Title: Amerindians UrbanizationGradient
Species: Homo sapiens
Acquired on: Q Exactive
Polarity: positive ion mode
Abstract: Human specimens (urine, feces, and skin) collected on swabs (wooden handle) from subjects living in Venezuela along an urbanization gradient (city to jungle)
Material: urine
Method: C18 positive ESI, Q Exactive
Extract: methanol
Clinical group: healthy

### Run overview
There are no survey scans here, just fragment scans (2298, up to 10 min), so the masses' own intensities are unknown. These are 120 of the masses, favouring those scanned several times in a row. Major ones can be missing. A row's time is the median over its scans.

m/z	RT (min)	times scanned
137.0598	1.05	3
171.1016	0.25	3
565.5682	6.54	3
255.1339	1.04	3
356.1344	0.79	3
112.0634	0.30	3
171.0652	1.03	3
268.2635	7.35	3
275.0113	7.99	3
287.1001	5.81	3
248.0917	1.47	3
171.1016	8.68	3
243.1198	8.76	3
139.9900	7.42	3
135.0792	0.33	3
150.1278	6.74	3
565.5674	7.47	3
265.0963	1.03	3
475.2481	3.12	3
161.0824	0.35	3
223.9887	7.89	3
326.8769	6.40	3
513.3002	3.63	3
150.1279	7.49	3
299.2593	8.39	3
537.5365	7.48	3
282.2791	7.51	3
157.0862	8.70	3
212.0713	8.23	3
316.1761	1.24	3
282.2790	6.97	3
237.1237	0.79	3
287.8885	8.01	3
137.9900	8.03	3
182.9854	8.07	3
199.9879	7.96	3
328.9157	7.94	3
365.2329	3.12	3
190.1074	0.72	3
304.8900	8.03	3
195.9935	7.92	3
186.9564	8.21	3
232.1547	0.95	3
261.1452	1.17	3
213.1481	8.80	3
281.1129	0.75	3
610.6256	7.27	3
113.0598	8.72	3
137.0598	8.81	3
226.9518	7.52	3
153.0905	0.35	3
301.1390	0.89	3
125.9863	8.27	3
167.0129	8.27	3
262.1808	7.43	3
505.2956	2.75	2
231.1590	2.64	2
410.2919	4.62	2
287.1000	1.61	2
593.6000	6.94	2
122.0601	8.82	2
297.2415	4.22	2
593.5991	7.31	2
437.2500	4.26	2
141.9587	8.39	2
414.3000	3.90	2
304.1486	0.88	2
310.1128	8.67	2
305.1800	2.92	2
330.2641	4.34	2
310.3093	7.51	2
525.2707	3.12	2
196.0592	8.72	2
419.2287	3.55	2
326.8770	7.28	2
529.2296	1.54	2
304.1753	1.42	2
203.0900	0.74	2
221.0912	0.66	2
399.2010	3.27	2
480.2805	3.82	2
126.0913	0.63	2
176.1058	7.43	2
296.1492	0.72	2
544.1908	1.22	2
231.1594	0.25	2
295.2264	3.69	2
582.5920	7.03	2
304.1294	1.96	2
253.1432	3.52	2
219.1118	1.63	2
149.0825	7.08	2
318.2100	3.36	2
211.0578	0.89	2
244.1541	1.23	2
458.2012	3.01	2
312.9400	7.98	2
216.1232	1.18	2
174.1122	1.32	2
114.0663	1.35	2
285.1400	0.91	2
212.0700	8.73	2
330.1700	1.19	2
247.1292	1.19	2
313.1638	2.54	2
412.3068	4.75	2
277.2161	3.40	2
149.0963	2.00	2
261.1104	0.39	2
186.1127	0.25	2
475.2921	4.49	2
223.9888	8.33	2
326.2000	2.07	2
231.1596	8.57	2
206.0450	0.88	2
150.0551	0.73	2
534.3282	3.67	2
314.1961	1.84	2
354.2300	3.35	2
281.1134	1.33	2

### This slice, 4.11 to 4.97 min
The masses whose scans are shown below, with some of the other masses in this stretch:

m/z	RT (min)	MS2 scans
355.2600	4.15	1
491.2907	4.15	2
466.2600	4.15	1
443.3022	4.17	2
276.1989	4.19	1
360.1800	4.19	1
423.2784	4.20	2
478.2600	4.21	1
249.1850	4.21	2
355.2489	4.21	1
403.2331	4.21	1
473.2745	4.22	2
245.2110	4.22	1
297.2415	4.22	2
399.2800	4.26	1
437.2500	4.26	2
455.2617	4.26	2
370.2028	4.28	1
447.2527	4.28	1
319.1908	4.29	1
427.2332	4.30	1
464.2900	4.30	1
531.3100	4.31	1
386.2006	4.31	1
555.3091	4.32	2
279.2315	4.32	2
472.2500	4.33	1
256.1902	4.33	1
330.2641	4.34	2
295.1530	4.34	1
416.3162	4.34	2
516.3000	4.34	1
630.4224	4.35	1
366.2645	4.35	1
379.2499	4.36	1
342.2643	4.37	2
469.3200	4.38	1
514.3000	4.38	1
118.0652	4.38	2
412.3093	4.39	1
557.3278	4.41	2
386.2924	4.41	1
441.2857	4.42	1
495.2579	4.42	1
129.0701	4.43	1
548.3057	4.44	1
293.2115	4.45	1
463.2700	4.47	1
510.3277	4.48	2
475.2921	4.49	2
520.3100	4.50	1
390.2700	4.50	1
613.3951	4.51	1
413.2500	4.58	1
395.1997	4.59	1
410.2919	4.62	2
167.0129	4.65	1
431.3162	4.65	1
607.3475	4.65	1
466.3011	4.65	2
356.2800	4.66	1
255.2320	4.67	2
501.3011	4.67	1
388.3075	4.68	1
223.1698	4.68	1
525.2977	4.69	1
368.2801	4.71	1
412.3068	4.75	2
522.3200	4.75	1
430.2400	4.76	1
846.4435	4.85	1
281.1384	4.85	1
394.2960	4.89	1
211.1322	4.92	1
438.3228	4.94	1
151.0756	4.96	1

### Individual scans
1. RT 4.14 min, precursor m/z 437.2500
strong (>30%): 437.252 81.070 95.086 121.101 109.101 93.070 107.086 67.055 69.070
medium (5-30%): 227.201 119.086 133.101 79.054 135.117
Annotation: Composition C24H37O7+; not identified further. Estimated probability 0.95.
Peak assignments:
- m/z 437.252 precursor
- m/z 227.201 C14H27O2+
- m/z 135.117 C10H15+
- m/z 133.101 C10H13+
- m/z 121.101 C9H13+
- m/z 119.086 C9H11+
- m/z 109.101 C8H13+
- m/z 107.086 C8H11+
- m/z 95.086 C7H11+
- m/z 93.070 C7H9+
- m/z 81.070 C6H9+
- m/z 79.054 C6H7+
- m/z 69.070 C5H9+
- m/z 67.055 C5H7+

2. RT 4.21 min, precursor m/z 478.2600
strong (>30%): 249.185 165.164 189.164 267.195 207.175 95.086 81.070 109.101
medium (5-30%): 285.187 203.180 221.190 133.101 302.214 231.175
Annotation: Small ions: 165.164 C12H21+, 133.101 C10H13+, 109.101 C8H13+, 95.086 C7H11+, 81.070 C6H9+. Ranked ion formulas (unconfirmed): C26H40NO5S+, score 0.28.

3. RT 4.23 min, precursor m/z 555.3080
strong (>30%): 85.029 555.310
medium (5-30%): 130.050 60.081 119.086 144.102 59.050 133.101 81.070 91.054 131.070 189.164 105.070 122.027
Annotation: Small ions: 133.101 C10H13+, 130.050 C5H8NO3+, 119.086 C9H11+, 105.070 C8H9+, 91.054 C7H7+, 85.029 C4H5O2+, 81.070 C6H9+, 60.081 C3H10N+, 59.050 C3H7O+. Ranked ion formulas (unconfirmed): C31H43N2O7+, score 0.13.

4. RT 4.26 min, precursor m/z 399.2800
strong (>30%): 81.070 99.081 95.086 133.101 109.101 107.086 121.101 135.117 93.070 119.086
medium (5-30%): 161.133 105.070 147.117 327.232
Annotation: Small ions: 161.133 C12H17+, 147.117 C11H15+, 135.117 C10H15+, 133.101 C10H13+, 121.101 C9H13+, 119.086 C9H11+, 109.101 C8H13+, 107.086 C8H11+, 105.070 C8H9+, 95.086 C7H11+, 93.070 C7H9+, 81.070 C6H9+.

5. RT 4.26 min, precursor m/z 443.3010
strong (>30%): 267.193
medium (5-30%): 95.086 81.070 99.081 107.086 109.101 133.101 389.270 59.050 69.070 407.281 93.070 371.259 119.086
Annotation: Ion formula probably C24H43O7+. This scan alone may not settle the call. Estimated probability 0.68.
Peak assignments:
- m/z 407.281 C24H39O5+ (loss of 2 H2O)
- m/z 389.270 C24H37O4+ (loss of 3 H2O)
- m/z 371.259 C24H35O3+
- m/z 133.101 C10H13+
- m/z 119.086 C9H11+
- m/z 109.101 C8H13+
- m/z 107.086 C8H11+
- m/z 99.081 C6H11O+
- m/z 95.086 C7H11+
- m/z 93.070 C7H9+
- m/z 81.070 C6H9+
- m/z 69.070 C5H9+
- m/z 59.050 C3H7O+

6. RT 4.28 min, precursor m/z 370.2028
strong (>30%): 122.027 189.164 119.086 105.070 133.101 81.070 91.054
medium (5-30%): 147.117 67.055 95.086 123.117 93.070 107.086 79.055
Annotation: Ion C19H32NO4S+, likely [M+H]+ of C19H31NO4S; structure open. This scan alone may not settle the call. Estimated probability 0.77.
Peak assignments:
- m/z 189.164 C14H21+
- m/z 147.117 C11H15+
- m/z 133.101 C10H13+
- m/z 123.117 C9H15+
- m/z 122.027 C3H8NO2S+
- m/z 119.086 C9H11+
- m/z 107.086 C8H11+
- m/z 105.070 C8H9+
- m/z 95.086 C7H11+
- m/z 93.070 C7H9+
- m/z 91.054 C7H7+
- m/z 81.070 C6H9+
- m/z 79.055 C6H7+
- m/z 67.055 C5H7+
Possible structures for C19H31NO4S [M+H]+ (probability):
- CCCCCCCC=CC=CC=CC(CC(=O)O)SCC(N)C(=O)O (in silico) 0.12
- other 0.88

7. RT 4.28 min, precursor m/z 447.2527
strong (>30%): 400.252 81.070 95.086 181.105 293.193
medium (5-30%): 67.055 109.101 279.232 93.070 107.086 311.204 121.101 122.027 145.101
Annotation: Ion C21H39N2O6S+, likely [M+H]+ of C21H38N2O6S; structure open. Estimated probability 0.76.
Peak assignments:
- m/z 311.204 C18H31O2S+
- m/z 293.193 C18H29OS+
- m/z 279.232 C18H31O2+
- m/z 181.105 C11H17S+
- m/z 145.101 C11H13+
- m/z 122.027 C3H8NO2S+
- m/z 121.101 C9H13+
- m/z 109.101 C8H13+
- m/z 107.086 C8H11+
- m/z 95.086 C7H11+
- m/z 93.070 C7H9+
- m/z 81.070 C6H9+
- m/z 67.055 C5H7+
Possible structures for C21H38N2O6S [M+H]+ (probability):
- 10-cys-9-nitro-octadecenoic acid, CCCCCCC=CC(SCC(N)C(=O)O)C(CCCCCCCC(=O)O)[N+](=O)[O-] 0.15
- 12-cys-9-nitro-octadecenoic acid, CCCCCCC(CC=C(CCCCCCCC(=O)O)[N+](=O)[O-])SCC(N)C(=O)O 0.09
- 9-Cys-12-nitro-octadecenoic acid, CCCCCCC(=CCC(CCCCCCCC(=O)O)SCC(N)C(=O)O)[N+](=O)[O-] 0.07
- 11-cys-12-nitro-octadecenoic acid, CCCCCCC(C(C=CCCCCCCCC(=O)O)SCC(N)C(=O)O)[N+](=O)[O-] 0.05
- other 0.64

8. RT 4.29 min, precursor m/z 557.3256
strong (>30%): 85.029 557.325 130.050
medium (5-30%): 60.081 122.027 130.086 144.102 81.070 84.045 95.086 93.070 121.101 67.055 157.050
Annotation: Small ions: 130.050 C5H8NO3+, 121.101 C9H13+, 95.086 C7H11+, 93.070 C7H9+, 85.029 C4H5O2+, 84.045 C4H6NO+, 81.070 C6H9+, 67.055 C5H7+, 60.081 C3H10N+. Ranked ion formulas (unconfirmed): C28H49N2O7S+, score 0.11.

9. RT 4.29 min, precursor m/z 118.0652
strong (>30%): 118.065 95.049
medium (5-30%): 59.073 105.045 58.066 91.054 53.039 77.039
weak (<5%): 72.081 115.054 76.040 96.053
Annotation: Composition C8H8N+; not identified further.

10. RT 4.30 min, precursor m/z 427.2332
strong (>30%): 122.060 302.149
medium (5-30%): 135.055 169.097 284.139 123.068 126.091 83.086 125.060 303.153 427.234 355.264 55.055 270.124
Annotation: Ion C23H31N4O4+, likely [M+H]+ of C23H30N4O4; structure open. Estimated probability 0.74.
Peak assignments:
- m/z 427.234 precursor
- m/z 302.149 C16H20N3O3+
- m/z 284.139 C16H18N3O2+
- m/z 270.124 C15H16N3O2+
- m/z 169.097 C8H13N2O2+
- m/z 135.055 C7H7N2O+
- m/z 126.091 C7H12NO+
- m/z 125.060 C7H9O2+
- m/z 123.068 C7H9NO+•
- m/z 122.060 C7H8NO+
- m/z 83.086 C6H11+
- m/z 55.055 C4H7+

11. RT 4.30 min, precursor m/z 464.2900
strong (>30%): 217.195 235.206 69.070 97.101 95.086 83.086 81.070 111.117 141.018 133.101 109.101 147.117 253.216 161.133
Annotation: Small ions: 161.133 C12H17+, 147.117 C11H15+, 133.101 C10H13+, 111.117 C8H15+, 109.101 C8H13+, 97.101 C7H13+, 95.086 C7H11+, 83.086 C6H11+, 81.070 C6H9+, 69.070 C5H9+. Ranked ion formulas (unconfirmed): C28H38N3O3+, score 0.24.

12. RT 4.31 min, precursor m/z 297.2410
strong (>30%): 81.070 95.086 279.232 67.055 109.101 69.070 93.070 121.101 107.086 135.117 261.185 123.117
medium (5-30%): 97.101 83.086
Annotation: Ion formula probably C18H33O3+. This scan alone may not settle the call. Estimated probability 0.81.
Peak assignments:
- m/z 279.232 C18H31O2+ (loss of H2O)
- m/z 135.117 C10H15+
- m/z 123.117 C9H15+
- m/z 121.101 C9H13+
- m/z 109.101 C8H13+
- m/z 107.086 C8H11+
- m/z 97.101 C7H13+
- m/z 95.086 C7H11+
- m/z 93.070 C7H9+
- m/z 83.086 C6H11+
- m/z 81.070 C6H9+
- m/z 69.070 C5H9+
- m/z 67.055 C5H7+

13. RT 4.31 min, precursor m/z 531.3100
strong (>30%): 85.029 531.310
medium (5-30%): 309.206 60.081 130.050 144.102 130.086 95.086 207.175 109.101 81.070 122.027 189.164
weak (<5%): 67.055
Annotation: Small ions: 130.050 C5H8NO3+, 109.101 C8H13+, 95.086 C7H11+, 85.029 C4H5O2+, 81.070 C6H9+, 60.081 C3H10N+. Ranked ion formulas (unconfirmed): C26H47N2O7S+, score 0.43.

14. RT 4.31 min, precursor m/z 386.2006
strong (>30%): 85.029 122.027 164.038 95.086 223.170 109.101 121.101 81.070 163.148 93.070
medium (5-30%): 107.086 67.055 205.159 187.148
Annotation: Ion formula probably C19H32NO5S+. Estimated probability 0.57.
Peak assignments:
- m/z 223.170 C14H23O2+
- m/z 205.159 C14H21O+
- m/z 187.148 C14H19+
- m/z 164.038 C5H10NO3S+
- m/z 163.148 C12H19+
- m/z 122.027 C3H8NO2S+
- m/z 121.101 C9H13+
- m/z 109.101 C8H13+
- m/z 107.086 C8H11+
- m/z 95.086 C7H11+
- m/z 93.070 C7H9+
- m/z 85.029 C4H5O2+
- m/z 81.070 C6H9+
- m/z 67.055 C5H7+

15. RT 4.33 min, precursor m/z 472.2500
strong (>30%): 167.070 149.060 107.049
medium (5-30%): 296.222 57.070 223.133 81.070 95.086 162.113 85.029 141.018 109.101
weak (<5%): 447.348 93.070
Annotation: Small ions: 109.101 C8H13+, 95.086 C7H11+, 85.029 C4H5O2+, 81.070 C6H9+, 57.070 C4H9+. Ranked ion formulas (unconfirmed): C30H34NO4+, score 0.25.

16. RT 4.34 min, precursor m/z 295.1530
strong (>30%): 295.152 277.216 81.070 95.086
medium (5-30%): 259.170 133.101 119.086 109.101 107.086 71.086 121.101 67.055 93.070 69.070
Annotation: Ion formula probably C14H24NaO5+. Estimated probability 0.52.
Peak assignments:
- m/z 295.152 precursor
- m/z 133.101 C10H13+
- m/z 121.101 C9H13+
- m/z 119.086 C9H11+
- m/z 109.101 C8H13+
- m/z 107.086 C8H11+
- m/z 95.086 C7H11+
- m/z 93.070 C7H9+
- m/z 81.070 C6H9+
- m/z 71.086 C5H11+
- m/z 69.070 C5H9+
- m/z 67.055 C5H7+

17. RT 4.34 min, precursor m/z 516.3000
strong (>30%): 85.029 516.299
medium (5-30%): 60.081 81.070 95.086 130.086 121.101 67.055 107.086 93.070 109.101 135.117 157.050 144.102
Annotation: Ranked ion formulas (unconfirmed): C26H46NO7S+, score 0.73. Top candidate: [M+H]+ of C26H45NO7S. If C26H46NO7S+: peaks explained: 157.050 C7H9O4+, 144.102 C7H14NO2+, 135.117 C10H15+, 130.086 C6H12NO2+, 121.101 C9H13+, 109.101 C8H13+, 107.086 C8H11+, 95.086 C7H11+, 93.070 C7H9+, 85.029 C4H5O2+, 81.070 C6H9+, 67.055 C5H7+, 60.081 C3H10N+.

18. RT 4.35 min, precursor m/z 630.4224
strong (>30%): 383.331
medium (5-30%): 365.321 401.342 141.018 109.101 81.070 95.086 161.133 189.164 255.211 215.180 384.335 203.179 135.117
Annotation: Ion C33H60NO10+, likely [M+NH4]+ of C33H56O10; structure open.

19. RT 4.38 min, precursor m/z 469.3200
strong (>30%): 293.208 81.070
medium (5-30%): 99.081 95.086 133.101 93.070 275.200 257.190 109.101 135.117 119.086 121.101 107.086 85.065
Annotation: Small ions: 135.117 C10H15+, 133.101 C10H13+, 121.101 C9H13+, 119.086 C9H11+, 109.101 C8H13+, 107.086 C8H11+, 99.081 C6H11O+, 95.086 C7H11+, 93.070 C7H9+, 85.065 C5H9O+, 81.070 C6H9+.

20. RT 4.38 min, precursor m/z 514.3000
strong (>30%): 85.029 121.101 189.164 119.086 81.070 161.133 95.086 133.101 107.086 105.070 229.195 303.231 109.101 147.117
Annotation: Ranked ion formulas (unconfirmed): C26H44NO9+, score 0.67. If C26H44NO9+: peaks explained: 303.231 C20H31O2+, 229.195 C17H25+, 189.164 C14H21+, 161.133 C12H17+, 147.117 C11H15+, 133.101 C10H13+, 121.101 C9H13+, 119.086 C9H11+, 109.101 C8H13+, 107.086 C8H11+, 105.070 C8H9+, 95.086 C7H11+, 85.029 C4H5O2+, 81.070 C6H9+.

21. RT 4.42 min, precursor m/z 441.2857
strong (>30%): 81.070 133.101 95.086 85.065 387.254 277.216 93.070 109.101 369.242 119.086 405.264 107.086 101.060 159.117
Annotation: Ion C24H41O7+, likely [M+H]+ of C24H40O7; structure open. Estimated probability 0.88.
Peak assignments:
- m/z 405.264 C24H37O5+ (loss of 2 H2O)
- m/z 387.254 C24H35O4+ (loss of 3 H2O)
- m/z 369.242 C24H33O3+
- m/z 277.216 C18H29O2+
- m/z 159.117 C12H15+
- m/z 133.101 C10H13+
- m/z 119.086 C9H11+
- m/z 109.101 C8H13+
- m/z 107.086 C8H11+
- m/z 101.060 C5H9O2+
- m/z 95.086 C7H11+
- m/z 93.070 C7H9+
- m/z 85.065 C5H9O+
- m/z 81.070 C6H9+

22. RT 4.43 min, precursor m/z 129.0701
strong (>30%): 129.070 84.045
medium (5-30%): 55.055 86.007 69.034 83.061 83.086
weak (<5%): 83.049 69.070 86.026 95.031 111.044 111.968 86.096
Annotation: Ion formula probably C10H9+.

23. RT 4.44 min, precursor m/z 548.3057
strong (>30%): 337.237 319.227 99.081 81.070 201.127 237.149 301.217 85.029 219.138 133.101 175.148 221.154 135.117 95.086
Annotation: Ion C26H46NO11+, likely [M+NH4]+ of C26H42O11; structure open. This scan alone may not settle the call. Estimated probability 0.86.
Peak assignments:
- m/z 337.237 C20H33O4+
- m/z 319.227 C20H31O3+
- m/z 301.217 C20H29O2+
- m/z 237.149 C14H21O3+
- m/z 221.154 C14H21O2+
- m/z 219.138 C14H19O2+
- m/z 201.127 C14H17O+
- m/z 175.148 C13H19+
- m/z 135.117 C10H15+
- m/z 133.101 C10H13+
- m/z 99.081 C6H11O+
- m/z 95.086 C7H11+
- m/z 85.029 C4H5O2+
- m/z 81.070 C6H9+

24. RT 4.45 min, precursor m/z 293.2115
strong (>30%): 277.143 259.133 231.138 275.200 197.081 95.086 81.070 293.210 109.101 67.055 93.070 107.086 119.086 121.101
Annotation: Composition C18H29O3+; not identified further. Estimated probability 1.00.
Peak assignments:
- m/z 293.210 precursor
- m/z 275.200 C18H27O2+ (loss of H2O)
- m/z 231.138 C15H19O2+
- m/z 121.101 C9H13+
- m/z 119.086 C9H11+
- m/z 109.101 C8H13+
- m/z 107.086 C8H11+
- m/z 95.086 C7H11+
- m/z 93.070 C7H9+
- m/z 81.070 C6H9+
- m/z 67.055 C5H7+

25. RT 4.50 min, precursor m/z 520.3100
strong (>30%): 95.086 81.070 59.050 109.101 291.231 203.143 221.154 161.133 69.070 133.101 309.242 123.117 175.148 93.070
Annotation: Ranked ion formulas (unconfirmed): C29H46NO5S+, score 0.52; C25H46NO10+, score 0.24. If C29H46NO5S+: peaks explained: 309.242 C19H33O3+, 291.231 C19H31O2+, 221.154 C14H21O2+, 203.143 C14H19O+, 175.148 C13H19+, 161.133 C12H17+, 133.101 C10H13+, 123.117 C9H15+, 109.101 C8H13+, 95.086 C7H11+, 93.070 C7H9+, 81.070 C6H9+, 69.070 C5H9+, 59.050 C3H7O+.

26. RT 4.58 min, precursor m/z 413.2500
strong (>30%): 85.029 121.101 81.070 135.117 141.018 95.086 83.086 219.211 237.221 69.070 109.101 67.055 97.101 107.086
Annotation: Ion formula probably C20H38NaO7+. Another ion of the same compound would help confirm this. Estimated probability 0.66.
Peak assignments:
- m/z 237.221 C16H29O+
- m/z 219.211 C16H27+
- m/z 141.018 C6H5O4+
- m/z 135.117 C10H15+
- m/z 121.101 C9H13+
- m/z 109.101 C8H13+
- m/z 107.086 C8H11+
- m/z 97.101 C7H13+
- m/z 95.086 C7H11+
- m/z 85.029 C4H5O2+
- m/z 83.086 C6H11+
- m/z 81.070 C6H9+
- m/z 69.070 C5H9+
- m/z 67.055 C5H7+

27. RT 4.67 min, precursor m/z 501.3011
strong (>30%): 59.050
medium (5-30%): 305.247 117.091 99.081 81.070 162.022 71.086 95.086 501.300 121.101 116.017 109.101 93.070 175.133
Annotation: Small ions: 121.101 C9H13+, 109.101 C8H13+, 95.086 C7H11+, 93.070 C7H9+, 81.070 C6H9+, 71.086 C5H11+, 59.050 C3H7O+. Ranked ion formulas (unconfirmed): C25H45N2O6S+, score 0.18.

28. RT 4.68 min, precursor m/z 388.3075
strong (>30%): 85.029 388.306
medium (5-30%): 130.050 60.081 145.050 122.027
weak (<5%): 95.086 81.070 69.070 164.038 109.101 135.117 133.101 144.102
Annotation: Lipid: CAR 14:0;O (C21H41NO5, [M+H]+).
Peak assignments:
- m/z 388.306 precursor
- m/z 145.050 C6H9O4+
- m/z 135.117 C10H15+
- m/z 130.050 C5H8NO3+
- m/z 109.101 C8H13+
- m/z 95.086 C7H11+
- m/z 85.029 C4H5O2+
- m/z 81.070 C6H9+
- m/z 69.070 C5H9+
- m/z 60.081 C3H10N+

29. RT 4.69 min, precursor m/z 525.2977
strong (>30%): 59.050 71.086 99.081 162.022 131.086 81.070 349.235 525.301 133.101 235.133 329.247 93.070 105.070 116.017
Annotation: Small ions: 133.101 C10H13+, 131.086 C10H11+, 105.070 C8H9+, 99.081 C6H11O+, 93.070 C7H9+, 81.070 C6H9+, 71.086 C5H11+, 59.050 C3H7O+. Ranked ion formulas (unconfirmed): C27H45N2O6S+, score 0.31.

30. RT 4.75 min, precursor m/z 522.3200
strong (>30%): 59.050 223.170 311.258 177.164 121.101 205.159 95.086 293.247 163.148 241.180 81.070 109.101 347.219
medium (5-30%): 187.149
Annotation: Small ions: 163.148 C12H19+, 121.101 C9H13+, 109.101 C8H13+, 95.086 C7H11+, 81.070 C6H9+, 59.050 C3H7O+. Ranked ion formulas (unconfirmed): C32H44NO5+, score 0.18.

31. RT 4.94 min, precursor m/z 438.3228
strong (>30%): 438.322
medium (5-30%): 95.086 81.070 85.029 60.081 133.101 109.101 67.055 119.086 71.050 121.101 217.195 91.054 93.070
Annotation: Fragments are those of a acylcarnitine. Mass fits CAR 18:3;O, C25H43NO5, as [M+H]+.
Peak assignments:
- m/z 438.322 precursor
- m/z 217.195 C16H25+
- m/z 133.101 C10H13+
- m/z 121.101 C9H13+
- m/z 119.086 C9H11+
- m/z 109.101 C8H13+
- m/z 95.086 C7H11+
- m/z 93.070 C7H9+
- m/z 91.054 C7H7+
- m/z 85.029 C4H5O2+
- m/z 81.070 C6H9+
- m/z 71.050 C4H7O+
- m/z 67.055 C5H7+
- m/z 60.081 C3H10N+

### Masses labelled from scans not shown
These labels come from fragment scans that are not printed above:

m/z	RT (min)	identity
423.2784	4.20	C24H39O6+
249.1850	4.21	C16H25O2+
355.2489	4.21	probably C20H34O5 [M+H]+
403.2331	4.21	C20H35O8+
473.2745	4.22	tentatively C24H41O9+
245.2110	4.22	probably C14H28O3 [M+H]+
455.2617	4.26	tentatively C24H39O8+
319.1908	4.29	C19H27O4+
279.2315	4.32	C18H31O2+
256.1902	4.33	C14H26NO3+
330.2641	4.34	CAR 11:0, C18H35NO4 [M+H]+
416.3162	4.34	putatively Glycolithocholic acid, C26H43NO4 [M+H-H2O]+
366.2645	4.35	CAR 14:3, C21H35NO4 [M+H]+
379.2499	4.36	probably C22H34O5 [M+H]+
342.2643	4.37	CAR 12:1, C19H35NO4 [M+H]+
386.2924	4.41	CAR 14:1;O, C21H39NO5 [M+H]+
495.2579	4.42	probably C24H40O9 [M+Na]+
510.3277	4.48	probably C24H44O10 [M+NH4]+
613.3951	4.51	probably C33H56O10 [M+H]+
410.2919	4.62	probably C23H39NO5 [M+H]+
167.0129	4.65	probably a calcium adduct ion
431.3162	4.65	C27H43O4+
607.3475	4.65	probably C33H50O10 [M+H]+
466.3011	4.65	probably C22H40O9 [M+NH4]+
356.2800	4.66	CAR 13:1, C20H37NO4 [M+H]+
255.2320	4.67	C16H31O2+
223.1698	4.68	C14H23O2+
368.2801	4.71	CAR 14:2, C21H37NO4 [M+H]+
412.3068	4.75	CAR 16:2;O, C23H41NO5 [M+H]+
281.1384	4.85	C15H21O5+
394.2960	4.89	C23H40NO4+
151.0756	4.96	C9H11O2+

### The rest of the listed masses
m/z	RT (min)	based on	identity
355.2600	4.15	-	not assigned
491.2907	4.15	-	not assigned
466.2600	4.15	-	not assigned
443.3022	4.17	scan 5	tentatively C24H43O7+
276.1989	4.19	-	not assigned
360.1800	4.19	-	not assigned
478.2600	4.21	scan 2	not assigned
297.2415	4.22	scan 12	tentatively C18H33O3+
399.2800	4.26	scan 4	not assigned
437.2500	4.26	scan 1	C24H37O7+
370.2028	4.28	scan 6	probably C19H31NO4S [M+H]+
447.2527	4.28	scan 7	probably C21H38N2O6S [M+H]+
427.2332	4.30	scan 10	probably C23H30N4O4 [M+H]+
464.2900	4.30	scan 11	not assigned
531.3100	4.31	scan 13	not assigned
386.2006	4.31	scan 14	tentatively C19H32NO5S+
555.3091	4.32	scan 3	not assigned
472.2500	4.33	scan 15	not assigned
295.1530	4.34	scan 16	tentatively C14H24NaO5+
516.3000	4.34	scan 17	not assigned
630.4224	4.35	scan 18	probably C33H56O10 [M+NH4]+
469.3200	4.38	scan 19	not assigned
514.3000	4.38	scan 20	not assigned
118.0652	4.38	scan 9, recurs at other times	probably C8H8N+ (perhaps background, or a peak's tail)
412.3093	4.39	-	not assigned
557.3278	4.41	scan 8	not assigned
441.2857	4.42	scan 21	probably C24H40O7 [M+H]+
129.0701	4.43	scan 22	tentatively C10H9+
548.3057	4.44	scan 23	probably C26H42O11 [M+NH4]+
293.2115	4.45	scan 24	C18H29O3+
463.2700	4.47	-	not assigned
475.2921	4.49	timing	probably [M+H-H2O]+ of the molecule that gives 510.3277 (C24H44O10)
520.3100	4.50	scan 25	not assigned
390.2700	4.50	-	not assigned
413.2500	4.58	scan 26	tentatively C20H38NaO7+
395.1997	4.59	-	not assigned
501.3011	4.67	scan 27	not assigned
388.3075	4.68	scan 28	CAR 14:0;O, C21H41NO5 [M+H]+
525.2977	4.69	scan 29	not assigned
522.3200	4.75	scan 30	not assigned
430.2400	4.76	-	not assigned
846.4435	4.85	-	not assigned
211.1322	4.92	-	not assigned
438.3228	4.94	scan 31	CAR 18:3;O, C25H43NO5 [M+H]+

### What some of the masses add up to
- At 4.48 min, 2 masses probably come from one molecule, C24H44O10: 510.3277 [M+NH4]+ and 475.2921 [M+H-H2O]+.